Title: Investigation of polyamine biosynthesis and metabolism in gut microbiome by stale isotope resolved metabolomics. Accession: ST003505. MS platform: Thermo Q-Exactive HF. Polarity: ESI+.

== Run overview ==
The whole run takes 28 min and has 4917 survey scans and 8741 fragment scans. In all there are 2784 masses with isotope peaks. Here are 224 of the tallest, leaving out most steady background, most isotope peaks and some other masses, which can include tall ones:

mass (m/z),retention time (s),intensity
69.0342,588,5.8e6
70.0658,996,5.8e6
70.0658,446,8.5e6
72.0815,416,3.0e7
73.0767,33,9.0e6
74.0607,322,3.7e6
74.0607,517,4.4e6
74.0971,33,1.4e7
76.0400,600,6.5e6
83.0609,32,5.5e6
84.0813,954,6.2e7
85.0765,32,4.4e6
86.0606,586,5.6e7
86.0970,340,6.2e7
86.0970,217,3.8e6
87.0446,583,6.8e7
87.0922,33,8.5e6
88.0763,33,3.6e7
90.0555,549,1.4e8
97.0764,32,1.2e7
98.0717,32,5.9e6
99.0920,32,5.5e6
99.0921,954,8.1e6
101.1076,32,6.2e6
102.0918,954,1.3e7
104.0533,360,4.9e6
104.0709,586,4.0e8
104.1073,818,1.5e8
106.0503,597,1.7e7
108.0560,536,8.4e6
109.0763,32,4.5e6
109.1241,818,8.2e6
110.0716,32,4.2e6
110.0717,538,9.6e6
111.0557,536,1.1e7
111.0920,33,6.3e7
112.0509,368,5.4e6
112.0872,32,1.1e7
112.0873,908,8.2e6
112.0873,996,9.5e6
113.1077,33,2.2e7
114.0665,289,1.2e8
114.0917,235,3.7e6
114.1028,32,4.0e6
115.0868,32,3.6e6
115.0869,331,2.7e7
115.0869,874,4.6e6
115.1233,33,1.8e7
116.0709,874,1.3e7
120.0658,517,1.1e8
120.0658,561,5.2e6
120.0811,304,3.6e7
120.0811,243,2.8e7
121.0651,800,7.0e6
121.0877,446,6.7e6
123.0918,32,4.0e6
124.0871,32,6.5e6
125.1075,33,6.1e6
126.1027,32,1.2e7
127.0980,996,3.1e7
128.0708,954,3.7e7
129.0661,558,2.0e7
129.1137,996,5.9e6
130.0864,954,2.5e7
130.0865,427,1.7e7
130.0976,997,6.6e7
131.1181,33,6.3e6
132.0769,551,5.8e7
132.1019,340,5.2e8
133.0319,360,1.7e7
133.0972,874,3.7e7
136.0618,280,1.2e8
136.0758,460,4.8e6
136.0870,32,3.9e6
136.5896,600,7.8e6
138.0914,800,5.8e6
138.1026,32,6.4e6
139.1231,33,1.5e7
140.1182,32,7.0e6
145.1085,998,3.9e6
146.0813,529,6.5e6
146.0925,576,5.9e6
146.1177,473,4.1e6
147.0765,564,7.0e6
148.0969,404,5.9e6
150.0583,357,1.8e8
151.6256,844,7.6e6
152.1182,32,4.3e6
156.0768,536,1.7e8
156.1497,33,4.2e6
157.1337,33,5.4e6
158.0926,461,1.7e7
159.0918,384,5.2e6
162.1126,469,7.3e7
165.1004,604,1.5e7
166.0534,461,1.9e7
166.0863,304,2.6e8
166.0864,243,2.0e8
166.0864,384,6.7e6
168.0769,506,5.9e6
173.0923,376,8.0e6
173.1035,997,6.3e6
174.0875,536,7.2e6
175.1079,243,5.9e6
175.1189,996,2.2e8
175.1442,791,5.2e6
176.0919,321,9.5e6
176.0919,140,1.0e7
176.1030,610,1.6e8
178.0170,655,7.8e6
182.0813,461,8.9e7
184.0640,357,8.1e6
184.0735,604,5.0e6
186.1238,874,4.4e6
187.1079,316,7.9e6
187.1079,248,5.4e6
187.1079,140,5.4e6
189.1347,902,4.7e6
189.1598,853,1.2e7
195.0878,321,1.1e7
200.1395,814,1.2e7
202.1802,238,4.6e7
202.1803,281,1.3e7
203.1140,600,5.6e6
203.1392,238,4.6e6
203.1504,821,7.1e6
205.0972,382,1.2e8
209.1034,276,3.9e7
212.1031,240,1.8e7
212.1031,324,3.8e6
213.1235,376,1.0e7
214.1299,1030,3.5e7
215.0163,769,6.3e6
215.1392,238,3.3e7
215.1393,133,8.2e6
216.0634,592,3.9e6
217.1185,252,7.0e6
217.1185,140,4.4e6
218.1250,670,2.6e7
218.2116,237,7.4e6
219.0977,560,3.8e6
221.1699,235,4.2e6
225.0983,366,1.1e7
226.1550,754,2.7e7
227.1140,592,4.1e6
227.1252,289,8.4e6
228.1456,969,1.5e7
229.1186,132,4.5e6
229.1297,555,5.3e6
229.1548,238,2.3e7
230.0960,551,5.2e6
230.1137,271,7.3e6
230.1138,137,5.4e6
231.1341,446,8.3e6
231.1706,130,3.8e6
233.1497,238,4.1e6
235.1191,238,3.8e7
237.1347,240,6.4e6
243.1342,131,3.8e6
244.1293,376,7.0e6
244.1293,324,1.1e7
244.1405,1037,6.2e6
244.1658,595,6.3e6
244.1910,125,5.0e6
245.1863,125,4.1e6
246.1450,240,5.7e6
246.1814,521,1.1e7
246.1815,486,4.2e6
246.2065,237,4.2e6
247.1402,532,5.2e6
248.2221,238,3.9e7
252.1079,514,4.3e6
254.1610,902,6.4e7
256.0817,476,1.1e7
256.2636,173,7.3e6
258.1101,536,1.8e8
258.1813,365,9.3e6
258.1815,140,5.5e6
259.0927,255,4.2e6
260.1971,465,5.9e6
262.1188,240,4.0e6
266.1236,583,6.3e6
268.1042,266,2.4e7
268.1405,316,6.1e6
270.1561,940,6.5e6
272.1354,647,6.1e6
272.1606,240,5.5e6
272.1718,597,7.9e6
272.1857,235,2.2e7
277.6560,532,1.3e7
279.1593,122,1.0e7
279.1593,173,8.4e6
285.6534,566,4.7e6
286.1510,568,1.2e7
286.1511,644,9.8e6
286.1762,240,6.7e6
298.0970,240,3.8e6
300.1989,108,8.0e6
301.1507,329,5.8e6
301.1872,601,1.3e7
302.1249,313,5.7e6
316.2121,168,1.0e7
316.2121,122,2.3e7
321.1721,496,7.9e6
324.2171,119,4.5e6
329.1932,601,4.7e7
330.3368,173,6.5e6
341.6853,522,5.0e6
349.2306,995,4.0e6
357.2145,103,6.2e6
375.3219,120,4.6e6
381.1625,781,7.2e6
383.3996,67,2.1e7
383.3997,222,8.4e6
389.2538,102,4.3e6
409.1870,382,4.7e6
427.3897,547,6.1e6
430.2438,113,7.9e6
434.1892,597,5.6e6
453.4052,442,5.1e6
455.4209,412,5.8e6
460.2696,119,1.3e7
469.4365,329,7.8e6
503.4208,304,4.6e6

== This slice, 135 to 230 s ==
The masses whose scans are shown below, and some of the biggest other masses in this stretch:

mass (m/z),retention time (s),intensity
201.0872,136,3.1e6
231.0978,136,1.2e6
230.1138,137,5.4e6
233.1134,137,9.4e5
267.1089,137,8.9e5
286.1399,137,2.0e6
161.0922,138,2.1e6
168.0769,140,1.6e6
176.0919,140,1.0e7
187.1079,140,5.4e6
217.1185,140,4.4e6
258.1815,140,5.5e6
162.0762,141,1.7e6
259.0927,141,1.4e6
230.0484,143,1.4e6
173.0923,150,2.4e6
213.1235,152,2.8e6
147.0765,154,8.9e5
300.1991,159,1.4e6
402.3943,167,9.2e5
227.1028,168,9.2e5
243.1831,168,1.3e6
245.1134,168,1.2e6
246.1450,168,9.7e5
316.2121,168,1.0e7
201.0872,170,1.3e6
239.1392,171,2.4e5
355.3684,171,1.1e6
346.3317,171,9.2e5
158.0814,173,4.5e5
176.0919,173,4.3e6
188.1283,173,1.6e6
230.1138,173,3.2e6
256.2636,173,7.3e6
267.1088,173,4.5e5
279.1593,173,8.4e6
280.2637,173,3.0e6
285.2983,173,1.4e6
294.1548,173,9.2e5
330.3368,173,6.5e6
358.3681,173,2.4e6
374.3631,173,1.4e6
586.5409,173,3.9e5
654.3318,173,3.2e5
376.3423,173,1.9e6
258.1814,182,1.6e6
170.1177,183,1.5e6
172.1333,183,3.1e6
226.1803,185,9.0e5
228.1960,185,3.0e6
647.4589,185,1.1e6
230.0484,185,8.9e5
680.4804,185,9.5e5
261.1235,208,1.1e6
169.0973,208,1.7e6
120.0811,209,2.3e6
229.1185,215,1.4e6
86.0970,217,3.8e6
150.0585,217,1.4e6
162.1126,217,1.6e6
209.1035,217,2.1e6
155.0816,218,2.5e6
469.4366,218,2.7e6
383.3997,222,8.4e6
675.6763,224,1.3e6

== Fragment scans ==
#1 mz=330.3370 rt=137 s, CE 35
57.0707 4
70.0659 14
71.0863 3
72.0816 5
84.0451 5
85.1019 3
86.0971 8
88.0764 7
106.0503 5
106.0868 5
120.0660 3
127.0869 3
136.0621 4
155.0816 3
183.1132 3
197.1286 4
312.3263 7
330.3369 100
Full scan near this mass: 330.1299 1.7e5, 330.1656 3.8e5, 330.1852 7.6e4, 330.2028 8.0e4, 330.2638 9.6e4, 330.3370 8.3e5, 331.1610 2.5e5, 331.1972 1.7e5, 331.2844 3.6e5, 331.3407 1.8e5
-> Ion formula C20H44NO2+; adduct and structure open. Confidence 0.98.
Fragment ions:
330.3369 = precursor
312.3263 = C20H42NO+ loss of H2O
85.1019 = C6H13+
71.0863 = C5H11+
57.0707 = C4H9+

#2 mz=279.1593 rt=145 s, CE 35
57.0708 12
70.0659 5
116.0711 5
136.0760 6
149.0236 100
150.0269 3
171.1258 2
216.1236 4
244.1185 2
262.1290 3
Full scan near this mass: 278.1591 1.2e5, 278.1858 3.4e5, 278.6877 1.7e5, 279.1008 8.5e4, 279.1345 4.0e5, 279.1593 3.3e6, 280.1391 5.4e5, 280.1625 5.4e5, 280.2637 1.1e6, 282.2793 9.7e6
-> Ion formula C16H23O4+; adduct and structure open. Confidence 0.98. Class: Benzene and substituted derivatives. This scan alone may not settle the call.
Fragment ions:
149.0236 = C8H5O3+
57.0708 = C4H9+
Structure candidates for C16H22O4 [M+H]+, most likely first:
Diisobutyl phthalate, CC(C)COC(=O)c1ccccc1C(=O)OCC(C)C, p=0.18
Dibutyl phthalate, CCCCOC(=O)c1ccccc1C(=O)OCCCC, p=0.12
Octyl hydrogen phthalate, CCCCCCCCOC(=O)c1ccccc1C(=O)O, p=0.05
none of these, p=0.65

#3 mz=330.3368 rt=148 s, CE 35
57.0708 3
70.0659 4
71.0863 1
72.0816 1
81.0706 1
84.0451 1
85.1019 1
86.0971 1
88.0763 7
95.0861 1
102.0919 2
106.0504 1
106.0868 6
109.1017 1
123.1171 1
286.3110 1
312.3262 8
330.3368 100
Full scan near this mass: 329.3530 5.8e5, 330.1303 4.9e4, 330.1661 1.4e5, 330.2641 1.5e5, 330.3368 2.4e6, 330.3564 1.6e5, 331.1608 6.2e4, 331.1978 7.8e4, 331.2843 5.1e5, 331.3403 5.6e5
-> Ion formula C20H44NO2+; adduct and structure open. Confidence 1.00.
Fragment ions:
330.3368 = precursor
286.3110 = C18H40NO+ loss of C2H4O
123.1171 = C9H15+
109.1017 = C8H13+
95.0861 = C7H11+
85.1019 = C6H13+
81.0706 = C6H9+
71.0863 = C5H11+
57.0708 = C4H9+

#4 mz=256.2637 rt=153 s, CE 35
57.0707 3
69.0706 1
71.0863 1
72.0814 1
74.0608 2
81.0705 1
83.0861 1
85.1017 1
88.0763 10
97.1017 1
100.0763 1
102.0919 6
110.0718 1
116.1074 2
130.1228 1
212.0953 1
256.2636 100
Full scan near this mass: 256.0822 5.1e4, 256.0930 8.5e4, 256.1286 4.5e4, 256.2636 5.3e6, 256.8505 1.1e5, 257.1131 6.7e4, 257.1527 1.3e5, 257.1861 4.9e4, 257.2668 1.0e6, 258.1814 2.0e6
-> [M+H]+, C16H33NO, CCCCCCCCCCCCCCCC(N)=O, Palmitamide [level 2] In shorthand, FA 16:0 amide. Chain isomers are possible.
Fragment ions:
256.2636 = precursor
130.1228 = C7H16NO+
116.1074 = C6H14NO+
102.0919 = C5H12NO+
100.0763 = C5H10NO+
97.1017 = C7H13+
88.0763 = C4H10NO+
85.1017 = C6H13+
83.0861 = C6H11+
81.0705 = C6H9+
74.0608 = C3H8NO+
71.0863 = C5H11+
69.0706 = C5H9+
57.0707 = C4H9+

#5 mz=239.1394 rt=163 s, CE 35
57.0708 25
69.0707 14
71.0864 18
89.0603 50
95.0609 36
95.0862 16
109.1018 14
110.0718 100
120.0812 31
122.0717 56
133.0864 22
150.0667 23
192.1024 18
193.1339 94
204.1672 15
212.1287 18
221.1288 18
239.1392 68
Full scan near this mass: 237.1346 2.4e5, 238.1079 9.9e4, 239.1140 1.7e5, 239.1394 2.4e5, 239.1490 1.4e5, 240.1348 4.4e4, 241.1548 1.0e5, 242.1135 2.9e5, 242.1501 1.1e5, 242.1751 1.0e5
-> Ion formula C12H19N2O3+; adduct and structure open. Confidence 0.98. The spectrum may be mixed.
Fragment ions:
239.1392 = precursor
221.1288 = C12H17N2O2+ loss of H2O
212.1287 = C11H18NO3+ loss of HCN
193.1339 = C11H17N2O+ loss of CH2O2
192.1024 = C11H14NO2+ loss of CH5NO
120.0812 = C8H10N+
109.1018 = C8H13+
95.0862 = C7H11+
95.0609 = C5H7N2+
71.0864 = C5H11+
69.0707 = C5H9+
57.0708 = C4H9+

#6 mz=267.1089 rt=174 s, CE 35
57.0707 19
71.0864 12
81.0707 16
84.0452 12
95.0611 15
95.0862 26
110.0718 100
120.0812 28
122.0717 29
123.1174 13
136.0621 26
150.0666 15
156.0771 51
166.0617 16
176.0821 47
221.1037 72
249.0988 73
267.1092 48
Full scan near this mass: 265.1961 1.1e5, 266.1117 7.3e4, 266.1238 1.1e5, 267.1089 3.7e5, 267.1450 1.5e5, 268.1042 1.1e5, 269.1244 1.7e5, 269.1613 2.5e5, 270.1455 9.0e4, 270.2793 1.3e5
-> Tentative composition C11H15N4O4+. The call may need more than this one scan. Confidence 0.68.
Fragment ions:
267.1092 = precursor
249.0988 = C11H13N4O3+ loss of H2O
221.1037 = C10H13N4O2+ loss of CH2O2
176.0821 = C9H10N3O+ loss of C2H5NO3
166.0617 = C7H8N3O2+
156.0771 = C6H10N3O2+
150.0666 = C7H8N3O+
123.1174 = C9H15+
122.0717 = C6H8N3+
120.0812 = C8H10N+
110.0718 = C5H8N3+
95.0862 = C7H11+
95.0611 = C5H7N2+
84.0452 = C4H6NO+
81.0707 = C6H9+
71.0864 = C5H11+
57.0707 = C4H9+
Structure candidates for C11H14N4O4 [M+H]+, most likely first:
O=C1CCC(C(=O)NC(Cc2cnc[nH]2)C(=O)O)N1, p=0.09
O=C(O)CCC1NC(=O)C(Cc2cnc[nH]2)NC1=O (in silico), p=0.04
none of these, p=0.87

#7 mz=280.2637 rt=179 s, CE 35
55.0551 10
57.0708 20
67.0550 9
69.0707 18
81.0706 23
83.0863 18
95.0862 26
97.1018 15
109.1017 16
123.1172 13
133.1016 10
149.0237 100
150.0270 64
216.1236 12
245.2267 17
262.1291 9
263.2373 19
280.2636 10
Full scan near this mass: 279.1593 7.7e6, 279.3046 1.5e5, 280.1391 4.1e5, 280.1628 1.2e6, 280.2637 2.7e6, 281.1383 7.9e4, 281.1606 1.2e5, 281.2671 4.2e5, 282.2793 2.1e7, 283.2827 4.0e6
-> Ion formula C18H34NO+; adduct and structure open. Confidence 0.97.
Fragment ions:
280.2636 = precursor
263.2373 = C18H31O+ loss of NH3
245.2267 = C18H29+ loss of H2O + NH3
133.1016 = C10H13+
123.1172 = C9H15+
109.1017 = C8H13+
97.1018 = C7H13+
95.0862 = C7H11+
83.0863 = C6H11+
81.0706 = C6H9+
69.0707 = C5H9+
67.0550 = C5H7+
57.0708 = C4H9+
55.0551 = C4H7+

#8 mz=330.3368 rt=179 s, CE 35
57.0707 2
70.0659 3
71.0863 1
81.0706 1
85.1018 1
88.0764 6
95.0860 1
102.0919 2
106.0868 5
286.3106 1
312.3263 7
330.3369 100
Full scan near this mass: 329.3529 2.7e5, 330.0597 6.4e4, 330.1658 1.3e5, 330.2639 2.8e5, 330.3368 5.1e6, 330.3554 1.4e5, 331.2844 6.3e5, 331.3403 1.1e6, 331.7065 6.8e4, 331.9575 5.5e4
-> Level 3: related to the [M+H]+ ion of Lauryldiethanolamine, CCCCCCCCCCCCN(CCO)CCO, with +C4H8 (+56.0626 Da). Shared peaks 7, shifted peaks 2. Formula C20H43NO2, [M+H]+. Likely change: C4H8 more (longer chain). The scaffold is a hypothesis.
Fragment ions:
330.3369 = precursor
312.3263 = C20H42NO+ loss of H2O
286.3106 = C18H40NO+ loss of C2H4O
106.0868 = C4H12NO2+
102.0919 = C5H12NO+
88.0764 = C4H10NO+
85.1018 = C6H13+
71.0863 = C5H11+
70.0659 = C4H8N+
57.0707 = C4H9+

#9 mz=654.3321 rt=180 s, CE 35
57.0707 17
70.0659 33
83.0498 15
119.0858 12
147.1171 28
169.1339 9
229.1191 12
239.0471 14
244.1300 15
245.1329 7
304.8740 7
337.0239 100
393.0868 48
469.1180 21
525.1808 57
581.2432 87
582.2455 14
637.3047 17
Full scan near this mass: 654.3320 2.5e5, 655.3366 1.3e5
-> Tentative composition C33H54NO8P2+. Confidence 0.75.
Fragment ions:
581.2432 = C29H43O8P2+ loss of C4H11N
525.1808 = C25H35O8P2+
469.1180 = C21H27O8P2+
393.0868 = C15H23O8P2+
337.0239 = C11H15O8P2+
239.0471 = C11H12O4P+
147.1171 = C11H15+
119.0858 = C9H11+
83.0498 = C5H7O+
57.0707 = C4H9+

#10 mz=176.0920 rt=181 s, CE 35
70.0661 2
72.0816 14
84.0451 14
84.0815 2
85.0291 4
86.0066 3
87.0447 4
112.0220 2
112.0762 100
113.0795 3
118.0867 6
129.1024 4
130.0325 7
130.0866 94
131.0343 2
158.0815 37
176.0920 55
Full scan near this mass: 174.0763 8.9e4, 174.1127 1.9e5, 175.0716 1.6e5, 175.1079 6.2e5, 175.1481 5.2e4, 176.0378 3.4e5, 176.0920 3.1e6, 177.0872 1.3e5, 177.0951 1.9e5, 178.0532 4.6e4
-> Ion formula C7H14NO4+; adduct and structure open. Confidence 1.00. Class: Carboxylic acids and derivatives.
Fragment ions:
176.0920 = precursor
158.0815 = C7H12NO3+ loss of H2O
130.0866 = C6H12NO2+ loss of CH2O2
118.0867 = C5H12NO2+ loss of C2H2O2
112.0762 = C6H10NO+ loss of CH2O2 + H2O
85.0291 = C4H5O2+ loss of C3H9NO2
84.0451 = C4H6NO+ loss of C3H8O3
72.0816 = C4H10N+

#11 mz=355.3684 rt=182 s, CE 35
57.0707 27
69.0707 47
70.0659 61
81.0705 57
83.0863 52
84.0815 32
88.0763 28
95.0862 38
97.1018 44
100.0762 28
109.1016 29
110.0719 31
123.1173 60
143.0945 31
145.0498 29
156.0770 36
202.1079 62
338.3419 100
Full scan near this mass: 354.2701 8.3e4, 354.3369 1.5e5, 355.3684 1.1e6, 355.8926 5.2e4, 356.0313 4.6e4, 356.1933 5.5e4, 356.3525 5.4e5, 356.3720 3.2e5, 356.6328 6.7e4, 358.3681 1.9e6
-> Likely formula C22H43NO ([M+NH4]+, ion C22H47N2O+). Confidence 0.80.
Fragment ions:
338.3419 = C22H44NO+ loss of NH3
123.1173 = C9H15+
109.1016 = C8H13+
100.0762 = C5H10NO+
97.1018 = C7H13+
95.0862 = C7H11+
88.0763 = C4H10NO+
84.0815 = C5H10N+
83.0863 = C6H11+
81.0705 = C6H9+
70.0659 = C4H8N+
69.0707 = C5H9+
57.0707 = C4H9+

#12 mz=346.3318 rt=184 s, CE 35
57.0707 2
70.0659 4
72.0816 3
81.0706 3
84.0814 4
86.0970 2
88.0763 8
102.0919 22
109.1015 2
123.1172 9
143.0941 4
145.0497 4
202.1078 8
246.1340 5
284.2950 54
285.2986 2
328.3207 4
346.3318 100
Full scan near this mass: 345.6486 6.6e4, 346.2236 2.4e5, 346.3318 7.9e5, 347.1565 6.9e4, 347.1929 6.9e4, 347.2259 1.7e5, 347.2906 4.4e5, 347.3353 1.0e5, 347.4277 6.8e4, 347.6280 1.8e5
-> Ion formula C20H44NO3+; adduct and structure open. Confidence 0.99.
Fragment ions:
346.3318 = precursor
284.2950 = C18H38NO+ loss of C2H6O2
123.1172 = C9H15+
102.0919 = C5H12NO+
88.0763 = C4H10NO+
86.0970 = C5H12N+
84.0814 = C5H10N+
81.0706 = C6H9+
72.0816 = C4H10N+
70.0659 = C4H8N+
Structure candidates, most likely first:
2-[2-(2-hydroxyethoxy)ethyl-tetradecylamino]ethanol, CCCCCCCCCCCCCCN(CCO)CCOCCO as [M+H]+, p=0.25
Glycol stearate, CCCCCCCCCCCCCCCCCC(=O)OCCO as [M+NH4]+, p=0.03
none of these, p=0.72

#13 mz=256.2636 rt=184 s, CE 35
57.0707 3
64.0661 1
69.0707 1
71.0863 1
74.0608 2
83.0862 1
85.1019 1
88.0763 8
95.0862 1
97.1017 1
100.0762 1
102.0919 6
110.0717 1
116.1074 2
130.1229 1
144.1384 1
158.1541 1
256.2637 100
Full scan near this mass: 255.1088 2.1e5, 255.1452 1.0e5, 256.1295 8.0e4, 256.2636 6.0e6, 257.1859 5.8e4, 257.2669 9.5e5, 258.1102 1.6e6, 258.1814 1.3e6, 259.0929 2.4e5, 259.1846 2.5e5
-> Neutral formula C16H33NO ([M+H]+); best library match Palmitamide, SMILES CCCCCCCCCCCCCCCC(N)=O. Chain isomers are possible.
Fragment ions:
256.2637 = precursor
158.1541 = C9H20NO+ loss of C7H14
144.1384 = C8H18NO+
130.1229 = C7H16NO+
116.1074 = C6H14NO+
102.0919 = C5H12NO+
100.0762 = C5H10NO+
97.1017 = C7H13+
95.0862 = C7H11+
88.0763 = C4H10NO+
85.1019 = C6H13+
83.0862 = C6H11+
74.0608 = C3H8NO+
71.0863 = C5H11+
69.0707 = C5H9+
57.0707 = C4H9+

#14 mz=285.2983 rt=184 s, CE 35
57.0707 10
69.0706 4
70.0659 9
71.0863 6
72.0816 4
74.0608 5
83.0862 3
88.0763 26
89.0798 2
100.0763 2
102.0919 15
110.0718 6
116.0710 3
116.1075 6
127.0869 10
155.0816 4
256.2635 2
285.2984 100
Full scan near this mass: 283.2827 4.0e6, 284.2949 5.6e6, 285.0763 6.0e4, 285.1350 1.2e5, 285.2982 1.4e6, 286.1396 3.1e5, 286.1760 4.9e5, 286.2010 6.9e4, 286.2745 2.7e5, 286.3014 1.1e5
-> Fragments with one fitting formula: 83.0862 C6H11+, 74.0608 C3H8NO+, 72.0816 C4H10N+, 71.0863 C5H11+, 70.0659 C4H8N+, 69.0706 C5H9+. Possible markers: 70.0659 (proline immonium). No confident formula. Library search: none.

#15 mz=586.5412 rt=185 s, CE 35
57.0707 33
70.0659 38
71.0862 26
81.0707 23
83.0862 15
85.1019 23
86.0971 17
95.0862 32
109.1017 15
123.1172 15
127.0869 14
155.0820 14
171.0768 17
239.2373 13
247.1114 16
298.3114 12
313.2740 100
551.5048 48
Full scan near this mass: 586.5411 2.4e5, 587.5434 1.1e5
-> Ion formula C35H72NO5+; adduct and structure open. Confidence 1.00. Class: Glycerolipids.
Fragment ions:
551.5048 = C35H67O4+ loss of H2O + NH3
313.2740 = C19H37O3+
298.3114 = C19H40NO+
239.2373 = C16H31O+
123.1172 = C9H15+
109.1017 = C8H13+
95.0862 = C7H11+
85.1019 = C6H13+
83.0862 = C6H11+
81.0707 = C6H9+
71.0862 = C5H11+
57.0707 = C4H9+

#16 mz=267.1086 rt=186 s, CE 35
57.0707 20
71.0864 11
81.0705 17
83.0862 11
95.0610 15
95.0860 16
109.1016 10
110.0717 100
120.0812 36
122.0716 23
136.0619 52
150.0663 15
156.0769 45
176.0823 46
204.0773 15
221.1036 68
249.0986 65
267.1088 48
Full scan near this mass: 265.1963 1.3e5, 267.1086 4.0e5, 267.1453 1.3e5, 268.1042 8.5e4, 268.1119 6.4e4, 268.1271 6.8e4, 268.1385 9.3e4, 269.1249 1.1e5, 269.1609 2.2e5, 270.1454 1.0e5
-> Tentative composition C11H15N4O4+. The call may need more than this one scan. Confidence 0.58.
Fragment ions:
267.1088 = precursor
249.0986 = C11H13N4O3+ loss of H2O
221.1036 = C10H13N4O2+ loss of CH2O2
204.0773 = C10H10N3O2+ loss of CH5NO2
176.0823 = C9H10N3O+ loss of C2H5NO3
156.0769 = C6H10N3O2+
150.0663 = C7H8N3O+
136.0619 = C4H10NO4+
122.0716 = C6H8N3+
120.0812 = C8H10N+
110.0717 = C5H8N3+
109.1016 = C8H13+
95.0860 = C7H11+
95.0610 = C5H7N2+
83.0862 = C6H11+
81.0705 = C6H9+
71.0864 = C5H11+
57.0707 = C4H9+
Structure candidates for C11H14N4O4 [M+H]+, most likely first:
O=C1CCC(C(=O)NC(Cc2cnc[nH]2)C(=O)O)N1, p=0.07
O=C(O)CCC1NC(=O)C(Cc2cnc[nH]2)NC1=O (in silico), p=0.03
none of these, p=0.90

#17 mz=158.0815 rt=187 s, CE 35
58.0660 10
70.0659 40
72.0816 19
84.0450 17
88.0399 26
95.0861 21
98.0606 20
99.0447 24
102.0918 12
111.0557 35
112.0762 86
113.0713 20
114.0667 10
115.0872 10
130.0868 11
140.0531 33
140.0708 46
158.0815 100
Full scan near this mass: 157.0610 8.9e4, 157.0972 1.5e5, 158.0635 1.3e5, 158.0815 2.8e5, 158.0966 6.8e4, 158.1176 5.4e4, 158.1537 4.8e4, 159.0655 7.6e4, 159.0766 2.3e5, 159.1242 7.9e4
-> Appears at about the same time as scan 10, which has this ion among its fragments, so it may be a piece formed before the scan. Going by this scan only: Likely formula C7H11NO3 ([M+H]+, ion C7H12NO3+). Confidence 0.85. The spectrum may be mixed.
Fragment ions:
158.0815 = precursor
140.0708 = C7H10NO2+ loss of H2O
130.0868 = C6H12NO2+ loss of CO
112.0762 = C6H10NO+ loss of CH2O2
102.0918 = C5H12NO+ loss of C2O2
99.0447 = C5H7O2+ loss of C2H5NO
98.0606 = C5H8NO+ loss of C2H4O2
88.0399 = C3H6NO2+ loss of C4H6O
84.0450 = C4H6NO+ loss of C3H6O2
72.0816 = C4H10N+ loss of C3H2O3
70.0659 = C4H8N+ loss of C3H4O3
58.0660 = C3H8N+
Structure candidates for C7H11NO3 [M+H]+, most likely first:
N-acetylproline, CC(=O)N1CCCC1C(=O)O, p=0.14
none of these, p=0.86

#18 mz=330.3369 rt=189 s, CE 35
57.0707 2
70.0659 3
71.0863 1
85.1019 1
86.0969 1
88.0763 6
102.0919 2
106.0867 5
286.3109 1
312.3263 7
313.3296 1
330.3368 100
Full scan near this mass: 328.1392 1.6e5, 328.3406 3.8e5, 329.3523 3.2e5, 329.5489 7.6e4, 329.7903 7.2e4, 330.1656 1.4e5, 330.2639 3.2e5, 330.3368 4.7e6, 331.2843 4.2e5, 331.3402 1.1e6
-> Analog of 2,2'-(Tetradecylimino)diethanol (CCCCCCCCCCCCCCN(CCO)CCO); mass difference +28.0313, +C2H4. 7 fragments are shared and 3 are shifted. Likely C20H43NO2, observed as [M+H]+. Most simply C2H4 more (chain two carbons longer, or two methyls), position undetermined. The scaffold is a hypothesis.
Fragment ions:
330.3368 = precursor
312.3263 = C20H42NO+ loss of H2O
286.3109 = C18H40NO+ loss of C2H4O
106.0867 = C4H12NO2+
102.0919 = C5H12NO+
88.0763 = C4H10NO+
86.0969 = C5H12N+
85.1019 = C6H13+
71.0863 = C5H11+
70.0659 = C4H8N+
57.0707 = C4H9+

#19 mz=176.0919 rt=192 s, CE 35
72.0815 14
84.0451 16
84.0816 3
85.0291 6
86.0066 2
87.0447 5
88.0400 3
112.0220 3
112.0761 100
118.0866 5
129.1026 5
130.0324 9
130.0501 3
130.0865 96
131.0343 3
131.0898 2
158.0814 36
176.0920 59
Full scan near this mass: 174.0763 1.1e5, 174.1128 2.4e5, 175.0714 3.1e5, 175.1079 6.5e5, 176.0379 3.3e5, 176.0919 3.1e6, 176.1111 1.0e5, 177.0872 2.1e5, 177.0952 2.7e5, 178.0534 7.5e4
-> Ion formula C7H14NO4+; adduct and structure open. Confidence 1.00. Class: Carboxylic acids and derivatives.
Fragment ions:
176.0920 = precursor
158.0814 = C7H12NO3+ loss of H2O
130.0865 = C6H12NO2+ loss of CH2O2
118.0866 = C5H12NO2+ loss of C2H2O2
112.0761 = C6H10NO+ loss of CH2O2 + H2O
87.0447 = C4H7O2+ loss of C3H7NO2
85.0291 = C4H5O2+ loss of C3H9NO2
84.0451 = C4H6NO+ loss of C3H8O3
72.0815 = C4H10N+

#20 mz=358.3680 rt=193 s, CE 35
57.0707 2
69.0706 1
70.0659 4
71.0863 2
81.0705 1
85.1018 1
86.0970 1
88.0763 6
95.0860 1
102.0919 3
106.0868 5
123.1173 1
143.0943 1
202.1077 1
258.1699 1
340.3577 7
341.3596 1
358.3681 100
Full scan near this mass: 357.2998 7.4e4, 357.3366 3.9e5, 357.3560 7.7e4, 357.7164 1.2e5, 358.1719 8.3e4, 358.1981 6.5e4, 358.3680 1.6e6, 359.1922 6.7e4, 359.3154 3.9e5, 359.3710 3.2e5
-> Ion formula C22H48NO2+; adduct and structure open. Confidence 1.00.
Fragment ions:
358.3681 = precursor
340.3577 = C22H46NO+ loss of H2O
123.1173 = C9H15+
95.0860 = C7H11+
85.1018 = C6H13+
81.0705 = C6H9+
71.0863 = C5H11+
69.0706 = C5H9+
57.0707 = C4H9+

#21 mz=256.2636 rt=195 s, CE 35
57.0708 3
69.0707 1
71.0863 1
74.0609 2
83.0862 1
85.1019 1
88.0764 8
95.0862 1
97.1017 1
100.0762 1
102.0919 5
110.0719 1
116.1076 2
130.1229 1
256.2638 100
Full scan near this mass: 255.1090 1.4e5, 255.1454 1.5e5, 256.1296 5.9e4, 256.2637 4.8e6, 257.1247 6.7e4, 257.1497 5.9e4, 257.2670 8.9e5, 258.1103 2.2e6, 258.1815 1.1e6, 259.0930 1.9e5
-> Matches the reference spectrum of Palmitamide. Formula C16H33NO, ion [M+H]+, structure CCCCCCCCCCCCCCCC(N)=O. In shorthand, FA 16:0 amide. The spectrum does not place double bonds or branches.
Fragment ions:
256.2638 = precursor
130.1229 = C7H16NO+
116.1076 = C6H14NO+
102.0919 = C5H12NO+
100.0762 = C5H10NO+
97.1017 = C7H13+
95.0862 = C7H11+
88.0764 = C4H10NO+
85.1019 = C6H13+
83.0862 = C6H11+
74.0609 = C3H8NO+
71.0863 = C5H11+
69.0707 = C5H9+
57.0708 = C4H9+

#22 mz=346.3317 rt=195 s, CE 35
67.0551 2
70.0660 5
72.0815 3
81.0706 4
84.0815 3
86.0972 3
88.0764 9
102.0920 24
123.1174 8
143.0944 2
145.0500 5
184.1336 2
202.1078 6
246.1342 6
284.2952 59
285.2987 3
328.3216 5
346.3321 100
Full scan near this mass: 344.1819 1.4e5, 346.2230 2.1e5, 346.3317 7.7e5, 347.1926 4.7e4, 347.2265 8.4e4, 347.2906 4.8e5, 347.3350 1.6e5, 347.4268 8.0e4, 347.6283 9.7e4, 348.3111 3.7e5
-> Ion formula C20H44NO3+; adduct and structure open. Confidence 0.99.
Fragment ions:
346.3321 = precursor
328.3216 = C20H42NO2+ loss of H2O
284.2952 = C18H38NO+ loss of C2H6O2
123.1174 = C9H15+
102.0920 = C5H12NO+
88.0764 = C4H10NO+
86.0972 = C5H12N+
84.0815 = C5H10N+
81.0706 = C6H9+
72.0815 = C4H10N+
70.0660 = C4H8N+
Structure candidates, most likely first:
2-[2-(2-hydroxyethoxy)ethyl-tetradecylamino]ethanol, CCCCCCCCCCCCCCN(CCO)CCOCCO as [M+H]+, p=0.25
Glycol stearate, CCCCCCCCCCCCCCCCCC(=O)OCCO as [M+NH4]+, p=0.03
none of these, p=0.72

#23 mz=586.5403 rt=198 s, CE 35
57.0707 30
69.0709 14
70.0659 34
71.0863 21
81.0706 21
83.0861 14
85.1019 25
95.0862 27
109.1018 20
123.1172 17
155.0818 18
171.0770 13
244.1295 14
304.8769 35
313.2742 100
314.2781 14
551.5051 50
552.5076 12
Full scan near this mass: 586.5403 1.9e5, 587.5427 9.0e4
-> Ion formula C35H72NO5+; adduct and structure open. Confidence 1.00. Class: Glycerolipids.
Fragment ions:
551.5051 = C35H67O4+ loss of H2O + NH3
313.2742 = C19H37O3+
123.1172 = C9H15+
109.1018 = C8H13+
95.0862 = C7H11+
85.1019 = C6H13+
83.0861 = C6H11+
81.0706 = C6H9+
71.0863 = C5H11+
69.0709 = C5H9+
57.0707 = C4H9+

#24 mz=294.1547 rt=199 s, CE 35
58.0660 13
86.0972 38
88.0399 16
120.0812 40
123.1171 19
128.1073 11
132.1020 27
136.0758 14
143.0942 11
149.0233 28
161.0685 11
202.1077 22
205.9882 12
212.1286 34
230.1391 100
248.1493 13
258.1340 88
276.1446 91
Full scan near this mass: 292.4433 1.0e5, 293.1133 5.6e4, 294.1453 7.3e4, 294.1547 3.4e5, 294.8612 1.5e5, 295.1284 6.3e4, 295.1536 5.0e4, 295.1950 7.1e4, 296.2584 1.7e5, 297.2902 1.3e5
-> Likely formula C12H23NO7 ([M+H]+, ion C12H24NO7+). Confidence 0.97. Class: Carboxylic acids and derivatives.
Fragment ions:
276.1446 = C12H22NO6+ loss of H2O
258.1340 = C12H20NO5+ loss of 2 H2O
248.1493 = C11H22NO5+ loss of CH2O2
230.1391 = C11H20NO4+ loss of CH2O2 + H2O
212.1286 = C11H18NO3+
202.1077 = C9H16NO4+ loss of C3H8O3
149.0233 = C8H5O3+
136.0758 = C8H10NO+
132.1020 = C6H14NO2+
128.1073 = C7H14NO+
123.1171 = C9H15+
120.0812 = C8H10N+
88.0399 = C3H6NO2+
86.0972 = C5H12N+
58.0660 = C3H8N+

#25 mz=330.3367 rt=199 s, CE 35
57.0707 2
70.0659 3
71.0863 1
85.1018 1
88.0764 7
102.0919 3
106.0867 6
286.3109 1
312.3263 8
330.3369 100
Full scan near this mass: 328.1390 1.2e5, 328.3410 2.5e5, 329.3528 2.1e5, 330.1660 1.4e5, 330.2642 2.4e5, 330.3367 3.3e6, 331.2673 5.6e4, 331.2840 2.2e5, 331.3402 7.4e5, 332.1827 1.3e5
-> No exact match. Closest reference: Lauryldiethanolamine, CCCCCCCCCCCCN(CCO)CCO ([M+H]+ 274.2741), shifted by +56.0626 (+C4H8). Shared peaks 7, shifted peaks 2. So [M+H]+ of C20H43NO2. Suggests C4H8 more (longer chain). The link is tentative.
Fragment ions:
330.3369 = precursor
312.3263 = C20H42NO+ loss of H2O
286.3109 = C18H40NO+ loss of C2H4O
106.0867 = C4H12NO2+
102.0919 = C5H12NO+
88.0764 = C4H10NO+
85.1018 = C6H13+
71.0863 = C5H11+
70.0659 = C4H8N+
57.0707 = C4H9+

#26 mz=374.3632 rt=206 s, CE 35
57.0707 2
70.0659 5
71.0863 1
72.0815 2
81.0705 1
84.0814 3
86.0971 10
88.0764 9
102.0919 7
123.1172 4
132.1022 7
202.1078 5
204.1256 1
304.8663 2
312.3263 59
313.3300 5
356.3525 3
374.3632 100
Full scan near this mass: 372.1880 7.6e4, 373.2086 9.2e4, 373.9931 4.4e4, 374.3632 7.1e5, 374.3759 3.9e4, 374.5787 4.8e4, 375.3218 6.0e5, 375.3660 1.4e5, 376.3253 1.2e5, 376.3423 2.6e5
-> Ion formula C22H48NO3+; adduct and structure open. Confidence 0.96. Class: Organonitrogen compounds.
Fragment ions:
374.3632 = precursor
356.3525 = C22H46NO2+ loss of H2O
312.3263 = C20H42NO+ loss of C2H6O2
132.1022 = C6H14NO2+
123.1172 = C9H15+
102.0919 = C5H12NO+
88.0764 = C4H10NO+
86.0971 = C5H12N+
84.0814 = C5H10N+
70.0659 = C4H8N+

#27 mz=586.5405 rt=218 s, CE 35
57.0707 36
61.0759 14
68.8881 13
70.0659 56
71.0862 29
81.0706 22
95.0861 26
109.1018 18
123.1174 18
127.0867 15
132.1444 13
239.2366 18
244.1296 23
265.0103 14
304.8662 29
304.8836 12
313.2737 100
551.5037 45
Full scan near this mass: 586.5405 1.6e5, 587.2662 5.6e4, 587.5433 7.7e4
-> Ion formula C35H72NO5+; adduct and structure open.

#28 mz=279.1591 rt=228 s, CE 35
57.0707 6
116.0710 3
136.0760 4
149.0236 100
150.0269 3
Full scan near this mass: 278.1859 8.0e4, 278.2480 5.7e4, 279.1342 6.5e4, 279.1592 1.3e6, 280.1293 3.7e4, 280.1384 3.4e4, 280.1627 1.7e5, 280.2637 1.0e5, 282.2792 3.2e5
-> Likely formula C16H22O4 ([M+H]+, ion C16H23O4+). Confidence 0.98. Class: Benzene and substituted derivatives.
Fragment ions:
149.0236 = C8H5O3+
57.0707 = C4H9+

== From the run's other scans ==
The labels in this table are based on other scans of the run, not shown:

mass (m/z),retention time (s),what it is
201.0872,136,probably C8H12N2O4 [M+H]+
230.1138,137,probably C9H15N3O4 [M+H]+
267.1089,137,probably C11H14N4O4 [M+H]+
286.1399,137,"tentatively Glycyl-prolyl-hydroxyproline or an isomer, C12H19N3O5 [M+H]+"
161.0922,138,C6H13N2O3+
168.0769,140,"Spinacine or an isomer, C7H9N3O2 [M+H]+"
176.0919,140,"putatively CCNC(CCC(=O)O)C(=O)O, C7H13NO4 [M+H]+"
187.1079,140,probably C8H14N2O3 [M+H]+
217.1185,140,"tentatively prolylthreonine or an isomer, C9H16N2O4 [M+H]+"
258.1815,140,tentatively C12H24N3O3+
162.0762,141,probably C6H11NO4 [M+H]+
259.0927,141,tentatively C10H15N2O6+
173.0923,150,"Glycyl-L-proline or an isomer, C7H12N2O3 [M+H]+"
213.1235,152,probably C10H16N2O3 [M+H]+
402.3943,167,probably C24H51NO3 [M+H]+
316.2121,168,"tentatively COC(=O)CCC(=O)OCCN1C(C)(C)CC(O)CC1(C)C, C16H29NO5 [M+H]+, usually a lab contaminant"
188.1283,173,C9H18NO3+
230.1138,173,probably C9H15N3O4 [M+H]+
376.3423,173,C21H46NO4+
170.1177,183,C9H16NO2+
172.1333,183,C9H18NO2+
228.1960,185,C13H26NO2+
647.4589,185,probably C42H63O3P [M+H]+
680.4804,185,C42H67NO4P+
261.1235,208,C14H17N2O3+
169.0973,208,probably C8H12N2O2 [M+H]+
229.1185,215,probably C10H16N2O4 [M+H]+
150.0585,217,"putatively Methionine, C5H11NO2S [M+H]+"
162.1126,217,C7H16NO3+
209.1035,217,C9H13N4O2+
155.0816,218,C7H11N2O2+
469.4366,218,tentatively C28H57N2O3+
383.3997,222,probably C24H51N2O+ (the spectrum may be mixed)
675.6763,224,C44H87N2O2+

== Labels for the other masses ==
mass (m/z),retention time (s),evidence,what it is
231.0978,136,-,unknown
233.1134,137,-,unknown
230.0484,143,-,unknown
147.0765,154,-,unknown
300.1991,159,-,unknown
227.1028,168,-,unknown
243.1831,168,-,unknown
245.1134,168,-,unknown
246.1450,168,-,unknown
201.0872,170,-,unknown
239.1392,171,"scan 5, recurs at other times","C12H19N2O3+ (the spectrum may be mixed) (perhaps background, or a peak's tail)"
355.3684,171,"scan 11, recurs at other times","probably C22H43NO [M+NH4]+ (perhaps background, or a peak's tail)"
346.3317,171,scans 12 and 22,C20H44NO3+
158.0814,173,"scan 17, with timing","C7H12NO3+, probably an in-source fragment of the molecule that gives 176.0919 (C7H14NO4+)"
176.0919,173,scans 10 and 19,C7H14NO4+
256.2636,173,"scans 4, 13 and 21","putatively Palmitamide or an isomer, C16H33NO [M+H]+, usually a lab contaminant"
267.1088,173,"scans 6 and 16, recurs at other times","tentatively C11H15N4O4+ (perhaps background, or a peak's tail)"
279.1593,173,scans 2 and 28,probably C16H22O4 [M+H]+
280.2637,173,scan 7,C18H34NO+
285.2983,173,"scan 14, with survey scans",probably an isotope peak of 284.2949
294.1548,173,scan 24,probably C12H23NO7 [M+H]+
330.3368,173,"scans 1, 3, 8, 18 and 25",probably C20H43NO2 [M+H]+
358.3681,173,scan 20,C22H48NO2+
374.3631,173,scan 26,C22H48NO3+
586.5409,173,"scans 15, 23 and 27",C35H72NO5+
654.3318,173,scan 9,tentatively C33H54NO8P2+
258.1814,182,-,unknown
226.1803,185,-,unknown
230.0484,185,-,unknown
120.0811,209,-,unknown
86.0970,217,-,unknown